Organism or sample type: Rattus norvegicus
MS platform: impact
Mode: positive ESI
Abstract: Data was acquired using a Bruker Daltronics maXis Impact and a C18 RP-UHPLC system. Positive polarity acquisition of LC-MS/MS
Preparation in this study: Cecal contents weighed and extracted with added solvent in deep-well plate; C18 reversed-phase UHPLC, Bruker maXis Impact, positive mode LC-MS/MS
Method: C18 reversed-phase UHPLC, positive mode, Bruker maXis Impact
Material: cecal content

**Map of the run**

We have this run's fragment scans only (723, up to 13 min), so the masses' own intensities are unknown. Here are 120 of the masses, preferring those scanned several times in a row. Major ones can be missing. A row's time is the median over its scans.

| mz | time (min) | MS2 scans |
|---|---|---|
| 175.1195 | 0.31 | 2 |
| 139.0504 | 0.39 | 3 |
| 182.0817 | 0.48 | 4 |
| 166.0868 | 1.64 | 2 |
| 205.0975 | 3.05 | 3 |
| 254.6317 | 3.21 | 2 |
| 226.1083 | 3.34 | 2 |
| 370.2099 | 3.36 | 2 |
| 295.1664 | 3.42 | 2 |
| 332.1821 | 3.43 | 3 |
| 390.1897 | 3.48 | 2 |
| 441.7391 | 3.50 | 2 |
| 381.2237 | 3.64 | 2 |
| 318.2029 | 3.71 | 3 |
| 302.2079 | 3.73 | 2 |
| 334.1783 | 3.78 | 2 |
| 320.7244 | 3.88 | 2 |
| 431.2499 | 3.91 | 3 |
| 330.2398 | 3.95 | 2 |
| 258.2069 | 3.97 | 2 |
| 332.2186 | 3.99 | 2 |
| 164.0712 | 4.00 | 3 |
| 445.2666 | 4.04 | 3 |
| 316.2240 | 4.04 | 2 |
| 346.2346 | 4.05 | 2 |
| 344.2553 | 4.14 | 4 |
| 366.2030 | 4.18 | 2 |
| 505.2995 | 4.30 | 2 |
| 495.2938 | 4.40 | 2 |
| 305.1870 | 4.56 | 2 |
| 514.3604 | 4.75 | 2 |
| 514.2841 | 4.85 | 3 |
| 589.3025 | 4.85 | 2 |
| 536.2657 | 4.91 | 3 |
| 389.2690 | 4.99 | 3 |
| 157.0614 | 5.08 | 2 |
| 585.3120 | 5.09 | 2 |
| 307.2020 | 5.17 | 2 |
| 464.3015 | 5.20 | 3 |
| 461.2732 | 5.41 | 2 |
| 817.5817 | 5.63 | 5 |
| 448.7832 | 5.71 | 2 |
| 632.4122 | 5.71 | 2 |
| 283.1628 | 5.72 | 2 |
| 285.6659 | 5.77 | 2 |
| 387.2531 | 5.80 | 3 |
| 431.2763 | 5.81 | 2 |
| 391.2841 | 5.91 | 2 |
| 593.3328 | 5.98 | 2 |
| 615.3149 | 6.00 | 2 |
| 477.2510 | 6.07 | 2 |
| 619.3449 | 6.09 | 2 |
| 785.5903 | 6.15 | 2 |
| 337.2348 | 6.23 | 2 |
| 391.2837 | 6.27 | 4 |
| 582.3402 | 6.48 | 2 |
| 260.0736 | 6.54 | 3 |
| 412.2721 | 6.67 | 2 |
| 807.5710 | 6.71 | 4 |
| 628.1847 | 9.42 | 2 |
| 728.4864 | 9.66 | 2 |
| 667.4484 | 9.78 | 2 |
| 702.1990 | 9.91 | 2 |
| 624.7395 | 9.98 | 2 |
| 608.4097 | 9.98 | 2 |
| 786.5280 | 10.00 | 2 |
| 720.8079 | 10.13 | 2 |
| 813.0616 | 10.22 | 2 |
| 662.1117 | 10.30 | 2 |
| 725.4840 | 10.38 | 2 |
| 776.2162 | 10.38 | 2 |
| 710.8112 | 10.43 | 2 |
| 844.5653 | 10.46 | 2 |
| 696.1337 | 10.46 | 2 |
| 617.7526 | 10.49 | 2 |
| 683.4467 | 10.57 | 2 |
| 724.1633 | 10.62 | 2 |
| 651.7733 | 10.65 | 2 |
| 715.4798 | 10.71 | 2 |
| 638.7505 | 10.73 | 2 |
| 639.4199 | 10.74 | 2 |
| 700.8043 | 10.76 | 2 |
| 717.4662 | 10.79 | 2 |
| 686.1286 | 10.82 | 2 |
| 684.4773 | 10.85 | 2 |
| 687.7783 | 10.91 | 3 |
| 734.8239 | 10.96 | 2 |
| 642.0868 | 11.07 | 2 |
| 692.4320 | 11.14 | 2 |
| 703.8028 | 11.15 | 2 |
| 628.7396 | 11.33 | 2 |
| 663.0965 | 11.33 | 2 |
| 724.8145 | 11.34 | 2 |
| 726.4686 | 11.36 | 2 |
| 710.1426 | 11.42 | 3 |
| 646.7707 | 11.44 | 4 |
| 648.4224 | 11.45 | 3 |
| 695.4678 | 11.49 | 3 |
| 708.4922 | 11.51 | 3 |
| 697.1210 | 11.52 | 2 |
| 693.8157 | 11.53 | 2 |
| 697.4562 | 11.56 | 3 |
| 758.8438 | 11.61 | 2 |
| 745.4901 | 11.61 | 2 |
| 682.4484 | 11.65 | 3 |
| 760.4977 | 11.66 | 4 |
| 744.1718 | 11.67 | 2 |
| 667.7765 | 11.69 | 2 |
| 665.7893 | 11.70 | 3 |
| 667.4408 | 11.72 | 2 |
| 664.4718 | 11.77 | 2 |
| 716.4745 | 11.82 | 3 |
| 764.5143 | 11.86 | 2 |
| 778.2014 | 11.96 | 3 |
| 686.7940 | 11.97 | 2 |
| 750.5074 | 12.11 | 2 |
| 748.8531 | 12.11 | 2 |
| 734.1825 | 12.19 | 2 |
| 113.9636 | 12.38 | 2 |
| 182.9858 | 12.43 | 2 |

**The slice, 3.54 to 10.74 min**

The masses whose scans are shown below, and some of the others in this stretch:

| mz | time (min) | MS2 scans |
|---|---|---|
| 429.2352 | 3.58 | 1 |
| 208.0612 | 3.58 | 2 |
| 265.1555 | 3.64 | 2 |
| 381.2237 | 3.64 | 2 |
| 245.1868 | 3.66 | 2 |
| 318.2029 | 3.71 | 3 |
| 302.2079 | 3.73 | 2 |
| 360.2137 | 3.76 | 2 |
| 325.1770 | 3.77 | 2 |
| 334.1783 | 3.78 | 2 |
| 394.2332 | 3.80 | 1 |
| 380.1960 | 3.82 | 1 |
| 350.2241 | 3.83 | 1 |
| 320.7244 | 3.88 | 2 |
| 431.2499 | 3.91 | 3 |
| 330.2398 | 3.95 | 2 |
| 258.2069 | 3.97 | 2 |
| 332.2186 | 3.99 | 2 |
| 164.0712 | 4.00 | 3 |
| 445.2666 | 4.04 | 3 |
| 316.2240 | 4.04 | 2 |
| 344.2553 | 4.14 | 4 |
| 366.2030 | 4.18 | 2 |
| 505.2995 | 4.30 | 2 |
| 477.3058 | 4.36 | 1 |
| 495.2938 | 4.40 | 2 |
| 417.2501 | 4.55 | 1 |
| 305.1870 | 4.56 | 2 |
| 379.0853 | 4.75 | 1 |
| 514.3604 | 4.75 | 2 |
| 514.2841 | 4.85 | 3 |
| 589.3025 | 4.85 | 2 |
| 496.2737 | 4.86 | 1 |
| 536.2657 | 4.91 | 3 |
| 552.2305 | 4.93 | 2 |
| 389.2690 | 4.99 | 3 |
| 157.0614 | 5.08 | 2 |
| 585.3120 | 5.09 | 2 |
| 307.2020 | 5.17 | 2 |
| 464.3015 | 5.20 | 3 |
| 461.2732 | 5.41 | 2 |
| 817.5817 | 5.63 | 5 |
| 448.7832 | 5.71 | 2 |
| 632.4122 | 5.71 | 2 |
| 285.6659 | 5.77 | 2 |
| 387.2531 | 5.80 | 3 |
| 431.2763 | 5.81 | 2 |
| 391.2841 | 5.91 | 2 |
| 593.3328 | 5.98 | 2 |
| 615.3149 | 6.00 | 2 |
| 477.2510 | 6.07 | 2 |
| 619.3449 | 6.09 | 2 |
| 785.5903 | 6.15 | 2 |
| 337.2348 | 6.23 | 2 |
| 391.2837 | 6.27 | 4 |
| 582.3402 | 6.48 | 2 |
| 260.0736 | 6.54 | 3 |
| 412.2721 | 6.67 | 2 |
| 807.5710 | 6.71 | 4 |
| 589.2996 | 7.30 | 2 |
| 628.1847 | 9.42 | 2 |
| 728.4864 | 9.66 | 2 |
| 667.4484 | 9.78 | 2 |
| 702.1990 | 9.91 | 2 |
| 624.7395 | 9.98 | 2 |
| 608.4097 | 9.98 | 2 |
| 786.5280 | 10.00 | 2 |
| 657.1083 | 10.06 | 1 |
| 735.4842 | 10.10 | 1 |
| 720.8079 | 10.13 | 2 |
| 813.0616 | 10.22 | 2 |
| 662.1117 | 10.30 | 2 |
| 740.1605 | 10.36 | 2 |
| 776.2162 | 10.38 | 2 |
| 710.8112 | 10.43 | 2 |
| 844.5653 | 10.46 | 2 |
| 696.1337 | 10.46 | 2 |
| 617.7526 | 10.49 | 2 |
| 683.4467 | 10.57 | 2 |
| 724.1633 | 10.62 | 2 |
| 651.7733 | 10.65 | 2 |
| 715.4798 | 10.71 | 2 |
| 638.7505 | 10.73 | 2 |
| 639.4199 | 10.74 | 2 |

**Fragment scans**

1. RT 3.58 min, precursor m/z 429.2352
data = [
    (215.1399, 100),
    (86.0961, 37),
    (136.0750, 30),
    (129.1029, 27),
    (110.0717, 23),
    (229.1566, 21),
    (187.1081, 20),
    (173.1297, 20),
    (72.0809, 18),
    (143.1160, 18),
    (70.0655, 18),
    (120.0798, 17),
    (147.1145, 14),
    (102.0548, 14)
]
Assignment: Ion C19H33N4O7+, likely [M+H]+ of C19H32N4O7; structure open. A better scan would help confirm this.
Possible structures for C19H32N4O7 [M+H]+ (probability): CC(C)C(N)C(=O)NC(CC(=O)O)C(=O)N1CCCC1C(=O)NC(C(=O)O)C(C)C (in silico): 14%; CC(C)C(NC(=O)C1CCCN1C(=O)C(NC(=O)C(N)CC(=O)O)C(C)C)C(=O)O (in silico): 3%; other: 83%
Fragment ions: 215.1399 = C10H19N2O3+; 187.1081 = C8H15N2O3+; 173.1297 = C8H17N2O2+; 147.1145 = C6H15N2O2+; 136.0750 = C8H10NO+; 129.1029 = C6H13N2O+; 120.0798 = C8H10N+; 110.0717 = C5H8N3+; 102.0548 = C4H8NO2+; 86.0961 = C5H12N+; 72.0809 = C4H10N+; 70.0655 = C4H8N+

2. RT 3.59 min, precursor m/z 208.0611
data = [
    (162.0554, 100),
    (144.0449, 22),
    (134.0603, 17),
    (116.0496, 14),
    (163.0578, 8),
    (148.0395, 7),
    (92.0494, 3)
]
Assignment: Ion C10H10NO4+, likely [M+H]+ of C10H9NO4; structure open. A better scan would help confirm this.
Possible structures for C10H9NO4 [M+H]+ (probability): 2-(7-hydroxy-2-oxo-1,3-dihydroindol-3-yl)acetic acid, O=C(O)CC1C(=O)Nc2c(O)cccc21: 12%; 2-(6-hydroxy-2-oxo-1,3-dihydroindol-3-yl)acetic acid, O=C(O)CC1C(=O)Nc2cc(O)ccc21: 4%; 2-(5-hydroxy-2-oxo-1,3-dihydroindol-3-yl)acetic acid, O=C(O)CC1C(=O)Nc2ccc(O)cc21 (in silico): 3%; other: 81%
Fragment ions: 162.0554 = C9H8NO2+ (loss of CH2O2); 148.0395 = C8H6NO2+ (loss of C2H4O2); 144.0449 = C9H6NO+ (loss of CH2O2 + H2O); 134.0603 = C8H8NO+ (loss of C2H2O3); 116.0496 = C8H6N+ (loss of C2H4O4)

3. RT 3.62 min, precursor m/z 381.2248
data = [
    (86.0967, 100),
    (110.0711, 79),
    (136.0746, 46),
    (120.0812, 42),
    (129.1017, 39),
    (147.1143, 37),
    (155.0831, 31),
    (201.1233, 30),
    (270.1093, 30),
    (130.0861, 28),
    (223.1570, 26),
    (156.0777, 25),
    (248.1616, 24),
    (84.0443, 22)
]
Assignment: Low-mass fragments fit 86.0967 C5H12N+. Often a marker: 86.0967 (leucine or isoleucine immonium); isomers are possible.

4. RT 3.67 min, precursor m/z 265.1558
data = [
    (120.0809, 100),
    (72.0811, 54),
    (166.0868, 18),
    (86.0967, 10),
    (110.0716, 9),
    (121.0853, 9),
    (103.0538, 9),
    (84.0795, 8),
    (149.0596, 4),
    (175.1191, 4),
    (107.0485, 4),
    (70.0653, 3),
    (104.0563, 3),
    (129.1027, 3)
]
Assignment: Ion C14H21N2O3+, likely [M+H]+ of C14H20N2O3; structure open.
Possible structures for C14H20N2O3 [M+H]+ (probability): Valylphenylalanine, CC(C)C(N)C(=O)NC(Cc1ccccc1)C(=O)O: 10%; other: 90%
Fragment ions: 166.0868 = C9H12NO2+ (loss of C5H9NO); 149.0596 = C9H9O2+ (loss of C5H12N2O); 120.0809 = C8H10N+ (loss of C6H11NO3); 103.0538 = C8H7+ (loss of C6H14N2O3); 86.0967 = C5H12N+ (loss of C9H9NO3); 84.0795 = C5H10N+ (loss of C9H11NO3); 72.0811 = C4H10N+ (loss of C10H11NO3)

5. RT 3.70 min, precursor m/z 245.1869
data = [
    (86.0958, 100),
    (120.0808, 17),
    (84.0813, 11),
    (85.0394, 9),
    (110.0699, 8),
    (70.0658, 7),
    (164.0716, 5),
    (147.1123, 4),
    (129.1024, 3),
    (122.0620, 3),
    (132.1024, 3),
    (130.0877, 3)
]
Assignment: [M+H]+ of C12H24N2O3; probably H-Ile-Leu-OH, CCC(C)C(N)C(=O)NC(CC(C)C)C(=O)O or a near isomer.
Fragment ions: 120.0808 = C8H10N+; 86.0958 = C5H12N+ (loss of C7H13NO3); 85.0394 = C3H5N2O+ (loss of C9H20O2); 84.0813 = C5H10N+ (loss of C7H15NO3); 70.0658 = C4H8N+ (loss of C8H17NO3)

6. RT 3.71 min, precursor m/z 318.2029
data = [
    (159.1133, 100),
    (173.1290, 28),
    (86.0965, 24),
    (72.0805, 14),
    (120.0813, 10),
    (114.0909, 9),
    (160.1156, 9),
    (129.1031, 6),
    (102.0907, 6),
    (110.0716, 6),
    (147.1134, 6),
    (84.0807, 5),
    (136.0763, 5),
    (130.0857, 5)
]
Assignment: Ion C14H28N3O5+, likely [M+H]+ of C14H27N3O5; structure open.
Possible structures for C14H27N3O5 [M+H]+ (probability): Ser-Val-Ile, CCC(C)C(NC(=O)C(NC(=O)C(N)CO)C(C)C)C(=O)O: 20%; Ser-Val-Leu, CC(C)CC(NC(=O)C(NC(=O)C(N)CO)C(C)C)C(=O)O: 15%; Ser-Leu-Val, CC(C)CC(NC(=O)C(N)CO)C(=O)NC(C(=O)O)C(C)C: 7%; other: 58%
Fragment ions: 173.1290 = C8H17N2O2+ (loss of C6H11NO3); 159.1133 = C7H15N2O2+ (loss of C7H13NO3); 147.1134 = C6H15N2O2+ (loss of C8H13NO3); 136.0763 = C8H10NO+; 130.0857 = C6H12NO2+ (loss of C8H16N2O3); 129.1031 = C6H13N2O+ (loss of C8H15NO4); 120.0813 = C8H10N+; 114.0909 = C6H12NO+; 110.0716 = C5H8N3+; 102.0907 = C5H12NO+; 86.0965 = C5H12N+; 84.0807 = C5H10N+; 72.0805 = C4H10N+

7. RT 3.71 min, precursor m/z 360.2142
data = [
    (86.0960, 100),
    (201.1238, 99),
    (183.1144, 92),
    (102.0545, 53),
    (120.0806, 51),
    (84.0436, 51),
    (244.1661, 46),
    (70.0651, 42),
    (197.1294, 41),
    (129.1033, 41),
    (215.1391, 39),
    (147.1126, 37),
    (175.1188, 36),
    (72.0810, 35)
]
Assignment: [M+H]+ of C16H29N3O6; a weak lead is Glu-Leu-Val, CC(C)CC(NC(=O)C(N)CCC(=O)O)C(=O)NC(C(=O)O)C(C)C or something close to it.
Fragment ions: 244.1661 = C11H22N3O3+ (loss of C5H8O3); 215.1391 = C10H19N2O3+ (loss of C6H11NO3); 201.1238 = C9H17N2O3+ (loss of C7H13NO3); 197.1294 = C10H17N2O2+ (loss of C6H13NO4); 183.1144 = C9H15N2O2+ (loss of C7H15NO4); 147.1126 = C6H15N2O2+; 129.1033 = C6H13N2O+; 120.0806 = C8H10N+; 102.0545 = C4H8NO2+; 86.0960 = C5H12N+; 84.0436 = C4H6NO+; 72.0810 = C4H10N+; 70.0651 = C4H8N+

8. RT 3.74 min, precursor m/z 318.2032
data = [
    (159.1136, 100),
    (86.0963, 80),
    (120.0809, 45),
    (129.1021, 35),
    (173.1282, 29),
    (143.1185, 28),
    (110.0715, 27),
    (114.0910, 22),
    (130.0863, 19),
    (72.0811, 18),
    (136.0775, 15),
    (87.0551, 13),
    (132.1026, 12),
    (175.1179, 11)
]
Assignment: Ion C14H28N3O5+, likely [M+H]+ of C14H27N3O5; structure open. Likely class: Carboxylic acids and derivatives. A better scan would help confirm this.
Possible structures for C14H27N3O5 [M+H]+ (probability): Ser-Val-Ile, CCC(C)C(NC(=O)C(NC(=O)C(N)CO)C(C)C)C(=O)O: 18%; Ser-Val-Leu, CC(C)CC(NC(=O)C(NC(=O)C(N)CO)C(C)C)C(=O)O: 13%; Ser-Leu-Val, CC(C)CC(NC(=O)C(N)CO)C(=O)NC(C(=O)O)C(C)C: 6%; other: 63%
Fragment ions: 173.1282 = C8H17N2O2+ (loss of C6H11NO3); 159.1136 = C7H15N2O2+ (loss of C7H13NO3); 143.1185 = C7H15N2O+ (loss of C7H13NO4); 136.0775 = C8H10NO+; 132.1026 = C6H14NO2+ (loss of C8H14N2O3); 130.0863 = C6H12NO2+ (loss of C8H16N2O3); 129.1021 = C6H13N2O+ (loss of C8H15NO4); 120.0809 = C8H10N+; 114.0910 = C6H12NO+; 110.0715 = C5H8N3+; 87.0551 = C3H7N2O+; 86.0963 = C5H12N+; 72.0811 = C4H10N+

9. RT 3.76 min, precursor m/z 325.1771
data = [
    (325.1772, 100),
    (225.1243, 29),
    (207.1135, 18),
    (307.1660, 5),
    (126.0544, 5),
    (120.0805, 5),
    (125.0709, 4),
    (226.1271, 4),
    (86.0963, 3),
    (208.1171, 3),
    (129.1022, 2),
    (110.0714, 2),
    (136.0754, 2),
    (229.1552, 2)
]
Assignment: Best ion formula, uncertain: C16H25N2O5+. A better scan would help confirm this.
Fragment ions: 325.1772 = C16H25N2O5+ precursor; 307.1660 = C16H23N2O4+ (loss of H2O); 229.1552 = C11H21N2O3+ (loss of C5H4O2); 225.1243 = C11H17N2O3+ (loss of C5H8O2); 207.1135 = C11H15N2O2+ (loss of C5H10O3); 136.0754 = C8H10NO+ (loss of C8H15NO4); 129.1022 = C6H13N2O+ (loss of C10H12O4); 126.0544 = C6H8NO2+ (loss of C10H17NO3); 125.0709 = C6H9N2O+; 120.0805 = C8H10N+; 86.0963 = C5H12N+

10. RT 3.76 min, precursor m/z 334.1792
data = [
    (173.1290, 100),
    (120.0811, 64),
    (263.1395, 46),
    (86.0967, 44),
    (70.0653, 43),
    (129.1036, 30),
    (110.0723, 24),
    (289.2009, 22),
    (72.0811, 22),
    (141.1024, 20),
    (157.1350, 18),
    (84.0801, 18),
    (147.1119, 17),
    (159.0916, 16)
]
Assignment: [M+H]+ of C17H23N3O4; a weak lead is Ala-Pro-Phe, CC(N)C(=O)N1CCCC1C(=O)NC(Cc1ccccc1)C(=O)O or something close to it.
Possible structures for C17H23N3O4 [M+H]+ (probability): Ala-Pro-Phe, CC(N)C(=O)N1CCCC1C(=O)NC(Cc1ccccc1)C(=O)O: 35%; Ala-Phe-Pro, CC(N)C(=O)NC(Cc1ccccc1)C(=O)N1CCCC1C(=O)O: 4%; other: 61%
Fragment ions: 263.1395 = C14H19N2O3+ (loss of C3H5NO); 173.1290 = C8H17N2O2+ (loss of C9H7NO2); 159.0916 = C10H11N2+ (loss of C7H13NO4); 157.1350 = C8H17N2O+ (loss of C9H7NO3); 147.1119 = C6H15N2O2+ (loss of C11H9NO2); 141.1024 = C7H13N2O+ (loss of C10H11NO3); 129.1036 = C6H13N2O+; 120.0811 = C8H10N+; 110.0723 = C5H8N3+; 86.0967 = C5H12N+; 84.0801 = C5H10N+; 72.0811 = C4H10N+; 70.0653 = C4H8N+

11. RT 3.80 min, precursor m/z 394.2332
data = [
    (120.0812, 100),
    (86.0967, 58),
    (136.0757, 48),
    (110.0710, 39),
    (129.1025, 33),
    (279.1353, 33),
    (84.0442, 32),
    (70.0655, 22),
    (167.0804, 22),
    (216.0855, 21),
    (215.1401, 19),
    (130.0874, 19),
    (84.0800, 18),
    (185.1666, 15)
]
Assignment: Candidate ion formulas, none certain: C20H32N3O5+ 0.16. Low-mass fragments fit 86.0967 C5H12N+, 84.0800 C5H10N+, 70.0655 C4H8N+. Often a marker: 86.0967 (leucine or isoleucine immonium), 84.0800 (lysine or pipecolate immonium), 70.0655 (proline immonium); isomers are possible.

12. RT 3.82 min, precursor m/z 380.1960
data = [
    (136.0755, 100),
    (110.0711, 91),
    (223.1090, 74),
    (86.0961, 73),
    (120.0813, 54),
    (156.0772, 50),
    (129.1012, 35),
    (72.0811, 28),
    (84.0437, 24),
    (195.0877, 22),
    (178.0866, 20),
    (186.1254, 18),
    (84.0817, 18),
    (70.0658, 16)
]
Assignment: Candidate ion formulas, none certain: C22H26N3O3+ 0.51. The first would be C22H25N3O3 as [M+H]+. Under C22H26N3O3+: assigned product ions: 223.1090 C11H15N2O3+, 178.0866 C10H12NO2+, 156.0772 C6H10N3O2+, 136.0755 C8H10NO+, 129.1012 C6H13N2O+, 120.0813 C8H10N+, 110.0711 C5H8N3+, 86.0961 C5H12N+, 84.0817 C5H10N+, 84.0437 C4H6NO+, 72.0811 C4H10N+, 70.0658 C4H8N+.

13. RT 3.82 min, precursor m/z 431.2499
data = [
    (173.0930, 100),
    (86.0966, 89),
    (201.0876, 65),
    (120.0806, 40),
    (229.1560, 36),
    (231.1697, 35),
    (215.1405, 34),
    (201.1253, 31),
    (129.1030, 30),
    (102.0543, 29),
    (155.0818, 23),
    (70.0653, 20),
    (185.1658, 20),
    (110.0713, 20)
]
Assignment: Ion C19H35N4O7+, likely [M+H]+ of C19H34N4O7; structure open. A better scan would help confirm this.
Fragment ions: 231.1697 = C11H23N2O3+; 201.0876 = C8H13N2O4+; 185.1658 = C10H21N2O+; 173.0930 = C7H13N2O3+; 155.0818 = C7H11N2O2+; 129.1030 = C6H13N2O+; 120.0806 = C8H10N+; 110.0713 = C5H8N3+; 102.0543 = C4H8NO2+; 86.0966 = C5H12N+; 70.0653 = C4H8N+

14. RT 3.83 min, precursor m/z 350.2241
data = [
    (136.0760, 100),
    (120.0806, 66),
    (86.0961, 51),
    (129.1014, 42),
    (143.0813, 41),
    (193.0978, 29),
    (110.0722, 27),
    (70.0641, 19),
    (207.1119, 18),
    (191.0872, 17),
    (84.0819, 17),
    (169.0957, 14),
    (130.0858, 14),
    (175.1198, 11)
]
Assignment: Low-mass fragments fit 86.0961 C5H12N+, 84.0819 C5H10N+, 70.0641 C4H8N+. Often a marker: 86.0961 (leucine or isoleucine immonium), 84.0819 (lysine or pipecolate immonium), 70.0641 (proline immonium); isomers are possible.

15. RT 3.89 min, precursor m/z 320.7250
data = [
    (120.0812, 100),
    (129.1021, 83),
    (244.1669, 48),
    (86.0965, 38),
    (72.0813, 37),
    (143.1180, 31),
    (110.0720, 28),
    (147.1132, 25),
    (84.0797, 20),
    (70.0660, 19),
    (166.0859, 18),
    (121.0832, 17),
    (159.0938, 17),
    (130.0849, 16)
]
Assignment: Low-mass fragments fit 86.0965 C5H12N+, 84.0797 C5H10N+, 72.0813 C4H10N+, 70.0660 C4H8N+. Often a marker: 86.0965 (leucine or isoleucine immonium), 84.0797 (lysine or pipecolate immonium), 70.0660 (proline immonium); isomers are possible.

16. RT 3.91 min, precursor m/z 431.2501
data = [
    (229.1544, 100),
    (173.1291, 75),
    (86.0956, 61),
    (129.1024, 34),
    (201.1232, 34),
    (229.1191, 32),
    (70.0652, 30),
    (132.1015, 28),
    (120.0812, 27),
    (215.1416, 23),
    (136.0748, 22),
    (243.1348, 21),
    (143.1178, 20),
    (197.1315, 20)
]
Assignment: Ion C19H35N4O7+, likely [M+H]+ of C19H34N4O7; structure open.
Fragment ions: 243.1348 = C11H19N2O4+ (loss of C8H16N2O3); 229.1544 = C11H21N2O3+; 229.1191 = C10H17N2O4+; 201.1232 = C9H17N2O3+; 197.1315 = C15H17+; 173.1291 = C8H17N2O2+; 143.1178 = C7H15N2O+; 136.0748 = C8H10NO+; 132.1015 = C6H14NO2+; 129.1024 = C6H13N2O+; 120.0812 = C8H10N+; 86.0956 = C5H12N+; 70.0652 = C4H8N+

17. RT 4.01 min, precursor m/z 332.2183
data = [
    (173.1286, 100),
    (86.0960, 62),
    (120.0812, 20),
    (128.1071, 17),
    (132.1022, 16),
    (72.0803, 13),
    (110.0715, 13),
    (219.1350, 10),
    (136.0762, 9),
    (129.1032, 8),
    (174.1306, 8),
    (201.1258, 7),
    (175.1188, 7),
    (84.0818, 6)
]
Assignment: Ion C15H30N3O5+, likely [M+H]+ of C15H29N3O5; structure open. A better scan would help confirm this.
Possible structures for C15H29N3O5 [M+H]+ (probability): Ser-Ile-Ile, CCC(C)C(NC(=O)C(NC(=O)C(N)CO)C(C)CC)C(=O)O: 5%; Ser-Ile-Leu, CCC(C)C(NC(=O)C(N)CO)C(=O)NC(CC(C)C)C(=O)O: 3%; Ser-Leu-Leu, CC(C)CC(NC(=O)C(CC(C)C)NC(=O)C(N)CO)C(=O)O: 3%; other: 89%
Fragment ions: 219.1350 = C9H19N2O4+ (loss of C6H11NO); 173.1286 = C8H17N2O2+ (loss of C7H13NO3); 136.0762 = C8H10NO+; 132.1022 = C6H14NO2+; 129.1032 = C6H13N2O+; 128.1071 = C7H14NO+; 120.0812 = C8H10N+; 110.0715 = C5H8N3+; 86.0960 = C5H12N+; 84.0818 = C5H10N+; 72.0803 = C4H10N+

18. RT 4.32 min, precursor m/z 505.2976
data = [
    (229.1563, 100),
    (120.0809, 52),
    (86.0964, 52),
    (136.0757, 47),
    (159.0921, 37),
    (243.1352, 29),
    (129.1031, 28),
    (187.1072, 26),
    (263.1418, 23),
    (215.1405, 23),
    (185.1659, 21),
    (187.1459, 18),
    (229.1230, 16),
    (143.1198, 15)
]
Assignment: Ion C26H41N4O6+, likely [M+H]+ of C26H40N4O6; structure open.
Fragment ions: 229.1230 = C15H17O2+; 187.1459 = C9H19N2O2+; 187.1072 = C8H15N2O3+; 185.1659 = C10H21N2O+; 159.0921 = C10H11N2+; 143.1198 = C7H15N2O+; 136.0757 = C8H10NO+; 129.1031 = C6H13N2O+; 120.0809 = C8H10N+; 86.0964 = C5H12N+

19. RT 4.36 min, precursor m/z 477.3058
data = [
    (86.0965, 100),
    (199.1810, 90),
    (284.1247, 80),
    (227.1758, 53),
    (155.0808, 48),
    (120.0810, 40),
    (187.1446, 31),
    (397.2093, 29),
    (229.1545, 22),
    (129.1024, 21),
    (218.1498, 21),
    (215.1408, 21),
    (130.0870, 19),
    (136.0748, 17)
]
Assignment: Low-mass fragments fit 86.0965 C5H12N+. Often a marker: 86.0965 (leucine or isoleucine immonium); isomers are possible.

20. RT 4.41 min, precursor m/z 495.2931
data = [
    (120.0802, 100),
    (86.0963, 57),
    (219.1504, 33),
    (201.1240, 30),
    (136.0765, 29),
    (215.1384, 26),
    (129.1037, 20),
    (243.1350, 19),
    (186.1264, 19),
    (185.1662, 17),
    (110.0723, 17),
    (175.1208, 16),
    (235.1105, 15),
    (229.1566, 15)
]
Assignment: Low-mass fragments fit 86.0963 C5H12N+. Often a marker: 86.0963 (leucine or isoleucine immonium); isomers are possible.

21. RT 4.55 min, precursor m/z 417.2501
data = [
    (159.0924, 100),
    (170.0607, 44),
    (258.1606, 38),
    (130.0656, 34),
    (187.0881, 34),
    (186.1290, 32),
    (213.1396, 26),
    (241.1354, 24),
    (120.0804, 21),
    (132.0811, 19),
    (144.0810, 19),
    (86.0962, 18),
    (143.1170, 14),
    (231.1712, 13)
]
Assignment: [M+H]+ of C22H32N4O4; a weak lead is CC(C)CC(NC(=O)C(NC(=O)C(N)Cc1c[nH]c2ccccc12)C(C)C)C(=O)O or something close to it.
Possible structures for C22H32N4O4 [M+H]+ (probability): CC(C)CC(NC(=O)C(NC(=O)C(N)Cc1c[nH]c2ccccc12)C(C)C)C(=O)O: 24%; CCC(C)C(NC(=O)C(NC(=O)C(N)Cc1c[nH]c2ccccc12)C(C)C)C(=O)O: 7%; other: 69%
Fragment ions: 258.1606 = C15H20N3O+ (loss of C7H13NO3); 241.1354 = C15H17N2O+ (loss of C7H16N2O3); 231.1712 = C11H23N2O3+ (loss of C11H10N2O); 213.1396 = C14H17N2+; 187.0881 = C11H11N2O+; 186.1290 = C13H16N+; 170.0607 = C11H8NO+; 159.0924 = C10H11N2+; 144.0810 = C10H10N+; 143.1170 = C7H15N2O+; 132.0811 = C9H10N+; 130.0656 = C9H8N+; 120.0804 = C8H10N+; 86.0962 = C5H12N+

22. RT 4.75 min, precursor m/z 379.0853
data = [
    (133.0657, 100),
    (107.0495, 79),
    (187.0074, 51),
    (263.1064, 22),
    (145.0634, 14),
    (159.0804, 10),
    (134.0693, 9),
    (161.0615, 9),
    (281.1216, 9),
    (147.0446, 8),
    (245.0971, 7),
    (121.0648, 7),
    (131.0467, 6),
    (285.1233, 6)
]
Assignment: Candidate ion formulas, none certain: C19H15N4O3S+ 0.13; C18H17ClFN2O4+ 0.09.

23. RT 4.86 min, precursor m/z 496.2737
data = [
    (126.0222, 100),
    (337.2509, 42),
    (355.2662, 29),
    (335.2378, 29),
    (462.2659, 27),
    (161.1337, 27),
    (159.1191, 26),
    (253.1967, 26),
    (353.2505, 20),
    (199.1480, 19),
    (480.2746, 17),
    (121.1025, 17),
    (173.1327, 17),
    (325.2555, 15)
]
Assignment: Best ion formula, uncertain: C26H42NO6S+.
Fragment ions: 337.2509 = C24H33O+; 199.1480 = C15H19+; 173.1327 = C13H17+; 161.1337 = C12H17+; 159.1191 = C9H19S+; 126.0222 = C2H8NO3S+; 121.1025 = C9H13+

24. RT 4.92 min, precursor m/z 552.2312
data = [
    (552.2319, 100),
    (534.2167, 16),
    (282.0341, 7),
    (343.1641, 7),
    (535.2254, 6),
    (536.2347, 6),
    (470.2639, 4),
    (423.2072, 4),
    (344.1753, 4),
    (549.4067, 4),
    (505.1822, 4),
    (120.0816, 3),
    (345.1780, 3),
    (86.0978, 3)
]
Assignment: Candidate ion formulas, none certain: C27H35N3NaO8+ 0.19; C20H40N3NaO11P+ 0.19. Losses from the precursor: H2O to 534.2167. Low-mass fragments fit 86.0978 C5H12N+. Often a marker: 86.0978 (leucine or isoleucine immonium); isomers are possible.

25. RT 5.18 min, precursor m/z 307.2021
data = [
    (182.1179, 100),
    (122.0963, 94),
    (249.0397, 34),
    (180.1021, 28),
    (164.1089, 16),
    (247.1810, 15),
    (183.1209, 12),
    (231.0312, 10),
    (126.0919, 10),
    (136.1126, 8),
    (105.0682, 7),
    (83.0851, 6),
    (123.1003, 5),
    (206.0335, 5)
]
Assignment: Best ion formula, uncertain: C17H27N2O3+.
Fragment ions: 247.1810 = C15H23N2O+ (loss of C2H4O2); 182.1179 = C10H16NO2+ (loss of C7H11NO); 180.1021 = C10H14NO2+ (loss of C7H13NO); 164.1089 = C10H14NO+ (loss of C7H13NO2); 136.1126 = C9H14N+ (loss of C8H13NO3); 126.0919 = C7H12NO+ (loss of C10H15NO2); 122.0963 = C8H12N+ (loss of C9H15NO3); 105.0682 = C8H9+; 83.0851 = C6H11+

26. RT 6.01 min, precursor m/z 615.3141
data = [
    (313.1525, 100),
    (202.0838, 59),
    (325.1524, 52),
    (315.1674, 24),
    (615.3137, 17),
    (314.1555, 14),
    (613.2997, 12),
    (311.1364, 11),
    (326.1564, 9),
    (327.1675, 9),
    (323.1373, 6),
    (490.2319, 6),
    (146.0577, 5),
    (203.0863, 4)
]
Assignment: Tentatively Urobilinogen, CCC1=C(C)C(Cc2[nH]c(Cc3[nH]c(CC4NC(=O)C(C)=C4CC)c(C)c3CCC(=O)O)c(CCC(=O)O)c2C)NC1=O (C33H44N4O6, [M+Na]+).
Possible structures for C33H44N4O6 [M+Na]+ (probability): Urobilinogen, CCC1=C(C)C(Cc2[nH]c(Cc3[nH]c(CC4NC(=O)C(C)=C4CC)c(C)c3CCC(=O)O)c(CCC(=O)O)c2C)NC1=O: 56%; CCC1=C(C)C(Cc2[nH]c(Cc3[nH]c(CC4NC(=O)C(CC)=C4C)c(C)c3CCC(=O)O)c(CCC(=O)O)c2C)NC1=O: 16%; other: 28%

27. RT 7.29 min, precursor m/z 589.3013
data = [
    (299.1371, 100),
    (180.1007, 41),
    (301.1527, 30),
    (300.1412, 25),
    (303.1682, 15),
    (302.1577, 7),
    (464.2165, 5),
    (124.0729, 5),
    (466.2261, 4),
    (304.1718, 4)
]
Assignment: [M+H]+ of C33H40N4O6; a weak lead is C=CC1=C(C)C(Cc2[nH]c(Cc3[nH]c(C=C4NC(=O)C(C)=C4CC)c(C)c3CCC(=O)O)c(CCC(=O)O)c2C)NC1=O or something close to it.
Fragment ions: 466.2261 = C27H32NO6+ (loss of C6H9N3)

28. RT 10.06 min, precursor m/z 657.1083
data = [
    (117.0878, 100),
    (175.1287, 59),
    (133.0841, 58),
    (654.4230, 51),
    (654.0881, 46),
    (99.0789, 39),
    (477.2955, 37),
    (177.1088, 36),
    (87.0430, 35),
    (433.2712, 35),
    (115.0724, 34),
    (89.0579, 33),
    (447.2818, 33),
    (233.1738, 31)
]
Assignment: Low-mass fragments fit 89.0579 C4H9O2+, 87.0430 C4H7O2+. Often a marker: 89.0579 (polyethylene glycol unit); isomers are possible.

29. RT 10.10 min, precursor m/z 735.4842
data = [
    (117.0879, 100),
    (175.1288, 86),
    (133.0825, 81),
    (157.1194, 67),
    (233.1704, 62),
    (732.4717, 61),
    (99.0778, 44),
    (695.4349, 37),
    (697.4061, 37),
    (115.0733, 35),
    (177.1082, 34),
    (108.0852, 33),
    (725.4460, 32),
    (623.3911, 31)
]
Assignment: No annotation.

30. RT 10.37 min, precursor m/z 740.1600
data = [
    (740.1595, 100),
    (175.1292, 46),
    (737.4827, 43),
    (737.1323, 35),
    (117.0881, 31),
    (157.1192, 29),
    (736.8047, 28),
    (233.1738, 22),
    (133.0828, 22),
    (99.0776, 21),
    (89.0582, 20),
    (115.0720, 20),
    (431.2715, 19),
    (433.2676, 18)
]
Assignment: Low-mass fragments fit 89.0582 C4H9O2+. Often a marker: 89.0582 (polyethylene glycol unit); isomers are possible.

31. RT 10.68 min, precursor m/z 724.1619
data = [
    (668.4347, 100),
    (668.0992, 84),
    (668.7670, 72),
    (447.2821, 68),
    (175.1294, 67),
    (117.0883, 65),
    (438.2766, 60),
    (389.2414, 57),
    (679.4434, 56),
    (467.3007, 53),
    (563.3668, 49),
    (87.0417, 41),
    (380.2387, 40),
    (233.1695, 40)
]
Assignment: Losses from the precursor: C4H8 to 668.0992.

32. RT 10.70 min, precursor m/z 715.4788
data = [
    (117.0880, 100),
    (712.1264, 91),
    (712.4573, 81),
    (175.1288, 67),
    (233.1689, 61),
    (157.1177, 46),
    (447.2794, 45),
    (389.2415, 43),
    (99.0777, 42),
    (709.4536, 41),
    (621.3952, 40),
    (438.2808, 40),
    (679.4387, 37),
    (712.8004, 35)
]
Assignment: Unknown.

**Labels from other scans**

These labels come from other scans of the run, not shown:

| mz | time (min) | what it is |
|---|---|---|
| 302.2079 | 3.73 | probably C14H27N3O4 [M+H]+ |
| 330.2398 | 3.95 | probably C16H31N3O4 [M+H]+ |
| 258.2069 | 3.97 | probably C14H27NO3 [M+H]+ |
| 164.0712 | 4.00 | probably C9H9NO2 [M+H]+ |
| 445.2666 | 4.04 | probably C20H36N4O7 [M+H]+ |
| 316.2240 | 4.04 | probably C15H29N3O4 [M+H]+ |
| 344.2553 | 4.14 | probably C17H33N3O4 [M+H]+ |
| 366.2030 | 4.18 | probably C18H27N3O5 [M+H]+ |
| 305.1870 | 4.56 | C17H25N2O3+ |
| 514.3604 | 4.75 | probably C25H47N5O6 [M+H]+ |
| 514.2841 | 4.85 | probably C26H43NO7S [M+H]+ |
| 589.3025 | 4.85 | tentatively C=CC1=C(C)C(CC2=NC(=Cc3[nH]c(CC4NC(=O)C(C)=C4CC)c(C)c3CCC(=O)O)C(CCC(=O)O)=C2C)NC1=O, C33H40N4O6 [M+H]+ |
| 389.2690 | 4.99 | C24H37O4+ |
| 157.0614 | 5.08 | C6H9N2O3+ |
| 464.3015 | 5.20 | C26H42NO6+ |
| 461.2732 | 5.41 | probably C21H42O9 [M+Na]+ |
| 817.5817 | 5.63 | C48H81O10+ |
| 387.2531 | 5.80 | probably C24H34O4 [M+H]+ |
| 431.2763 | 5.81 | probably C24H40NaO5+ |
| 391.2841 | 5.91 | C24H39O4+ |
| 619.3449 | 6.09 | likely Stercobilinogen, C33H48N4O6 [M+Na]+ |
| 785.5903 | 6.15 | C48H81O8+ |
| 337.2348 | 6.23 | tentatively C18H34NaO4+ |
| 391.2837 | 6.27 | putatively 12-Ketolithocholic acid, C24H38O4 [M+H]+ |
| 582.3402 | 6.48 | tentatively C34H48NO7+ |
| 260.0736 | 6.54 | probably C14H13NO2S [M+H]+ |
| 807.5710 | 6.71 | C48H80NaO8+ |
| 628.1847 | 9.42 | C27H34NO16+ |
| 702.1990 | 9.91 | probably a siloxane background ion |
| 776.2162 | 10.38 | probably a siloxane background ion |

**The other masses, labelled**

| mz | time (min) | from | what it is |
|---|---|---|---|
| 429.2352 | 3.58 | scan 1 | probably C19H32N4O7 [M+H]+ |
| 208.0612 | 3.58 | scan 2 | probably C10H9NO4 [M+H]+ |
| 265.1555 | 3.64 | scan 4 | probably C14H20N2O3 [M+H]+ |
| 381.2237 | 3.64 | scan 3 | unlabelled |
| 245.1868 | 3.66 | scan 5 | likely H-Ile-Leu-OH or an isomer, C12H24N2O3 [M+H]+ |
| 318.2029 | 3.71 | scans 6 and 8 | probably C14H27N3O5 [M+H]+ |
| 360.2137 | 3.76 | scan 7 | tentatively Glu-Leu-Val or an isomer, C16H29N3O6 [M+H]+ |
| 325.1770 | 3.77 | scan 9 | tentatively C16H25N2O5+ |
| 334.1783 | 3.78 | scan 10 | tentatively Ala-Pro-Phe or an isomer, C17H23N3O4 [M+H]+ |
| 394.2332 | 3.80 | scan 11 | unlabelled |
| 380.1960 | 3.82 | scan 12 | unlabelled |
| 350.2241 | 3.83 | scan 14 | unlabelled |
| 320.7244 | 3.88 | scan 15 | unlabelled |
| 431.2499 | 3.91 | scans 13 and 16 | probably C19H34N4O7 [M+H]+ |
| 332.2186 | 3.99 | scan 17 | probably C15H29N3O5 [M+H]+ |
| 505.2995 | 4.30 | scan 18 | probably C26H40N4O6 [M+H]+ |
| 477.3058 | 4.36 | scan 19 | unlabelled |
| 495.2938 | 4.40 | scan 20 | unlabelled |
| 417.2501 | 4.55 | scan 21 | tentatively CC(C)CC(NC(=O)C(NC(=O)C(N)Cc1c[nH]c2ccccc12)C(C)C)C(=O)O or an isomer, C22H32N4O4 [M+H]+ |
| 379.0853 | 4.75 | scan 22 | unlabelled |
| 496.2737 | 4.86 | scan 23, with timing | probably [M+H-H2O]+ of the molecule that gives 514.2841 (C26H43NO7S) |
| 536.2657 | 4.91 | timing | probably [M+Na]+ of the molecule that gives 514.2841 (C26H43NO7S) |
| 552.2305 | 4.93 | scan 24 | unlabelled |
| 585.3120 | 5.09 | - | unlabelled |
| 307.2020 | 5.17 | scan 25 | tentatively C17H27N2O3+ |
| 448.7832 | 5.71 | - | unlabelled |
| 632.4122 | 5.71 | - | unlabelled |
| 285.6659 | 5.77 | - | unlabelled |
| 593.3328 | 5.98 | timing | probably [M+H]+ of the molecule that gives 615.3149 (tentatively Urobilinogen) |
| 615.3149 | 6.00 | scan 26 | tentatively Urobilinogen, C33H44N4O6 [M+Na]+ |
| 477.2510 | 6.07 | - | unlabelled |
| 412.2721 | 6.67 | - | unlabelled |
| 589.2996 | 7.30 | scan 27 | tentatively C=CC1=C(C)C(Cc2[nH]c(Cc3[nH]c(C=C4NC(=O)C(C)=C4CC)c(C)c3CCC(=O)O)c(CCC(=O)O)c2C)NC1=O or an isomer, C33H40N4O6 [M+H]+ |
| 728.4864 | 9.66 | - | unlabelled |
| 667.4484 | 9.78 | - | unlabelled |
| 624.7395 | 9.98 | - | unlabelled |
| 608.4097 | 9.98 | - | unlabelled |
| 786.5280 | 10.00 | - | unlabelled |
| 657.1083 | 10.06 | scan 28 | unlabelled |
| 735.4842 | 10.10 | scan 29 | unlabelled |
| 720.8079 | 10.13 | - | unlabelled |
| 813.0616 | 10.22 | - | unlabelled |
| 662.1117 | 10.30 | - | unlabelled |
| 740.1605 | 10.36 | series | probably an ethoxylated polymer, in a series 44.026 Da apart in neutral mass |
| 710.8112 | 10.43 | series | probably an ethoxylated polymer, in a series 44.026 Da apart in neutral mass |
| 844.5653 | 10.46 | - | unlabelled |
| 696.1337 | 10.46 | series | probably an ethoxylated polymer, in a series 44.026 Da apart in neutral mass |
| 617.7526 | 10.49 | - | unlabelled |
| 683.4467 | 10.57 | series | probably an ethoxylated polymer, in a series 44.026 Da apart in neutral mass |
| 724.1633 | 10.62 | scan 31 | unlabelled |
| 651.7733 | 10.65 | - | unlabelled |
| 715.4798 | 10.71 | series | probably an ethoxylated polymer, in a series 44.026 Da apart in neutral mass |
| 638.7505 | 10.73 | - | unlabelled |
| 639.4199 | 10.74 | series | probably an ethoxylated polymer, in a series 44.026 Da apart in neutral mass |

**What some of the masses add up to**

- At 4.85 min, 3 masses probably come from one molecule, C26H43NO7S: 514.2841 [M+H]+, 536.2657 [M+Na]+ and 496.2737 [M+H-H2O]+.
- At 6.00 min, 2 masses probably come from one molecule, tentatively Urobilinogen (C33H44N4O6): 615.3149 [M+Na]+ and 593.3328 [M+H]+.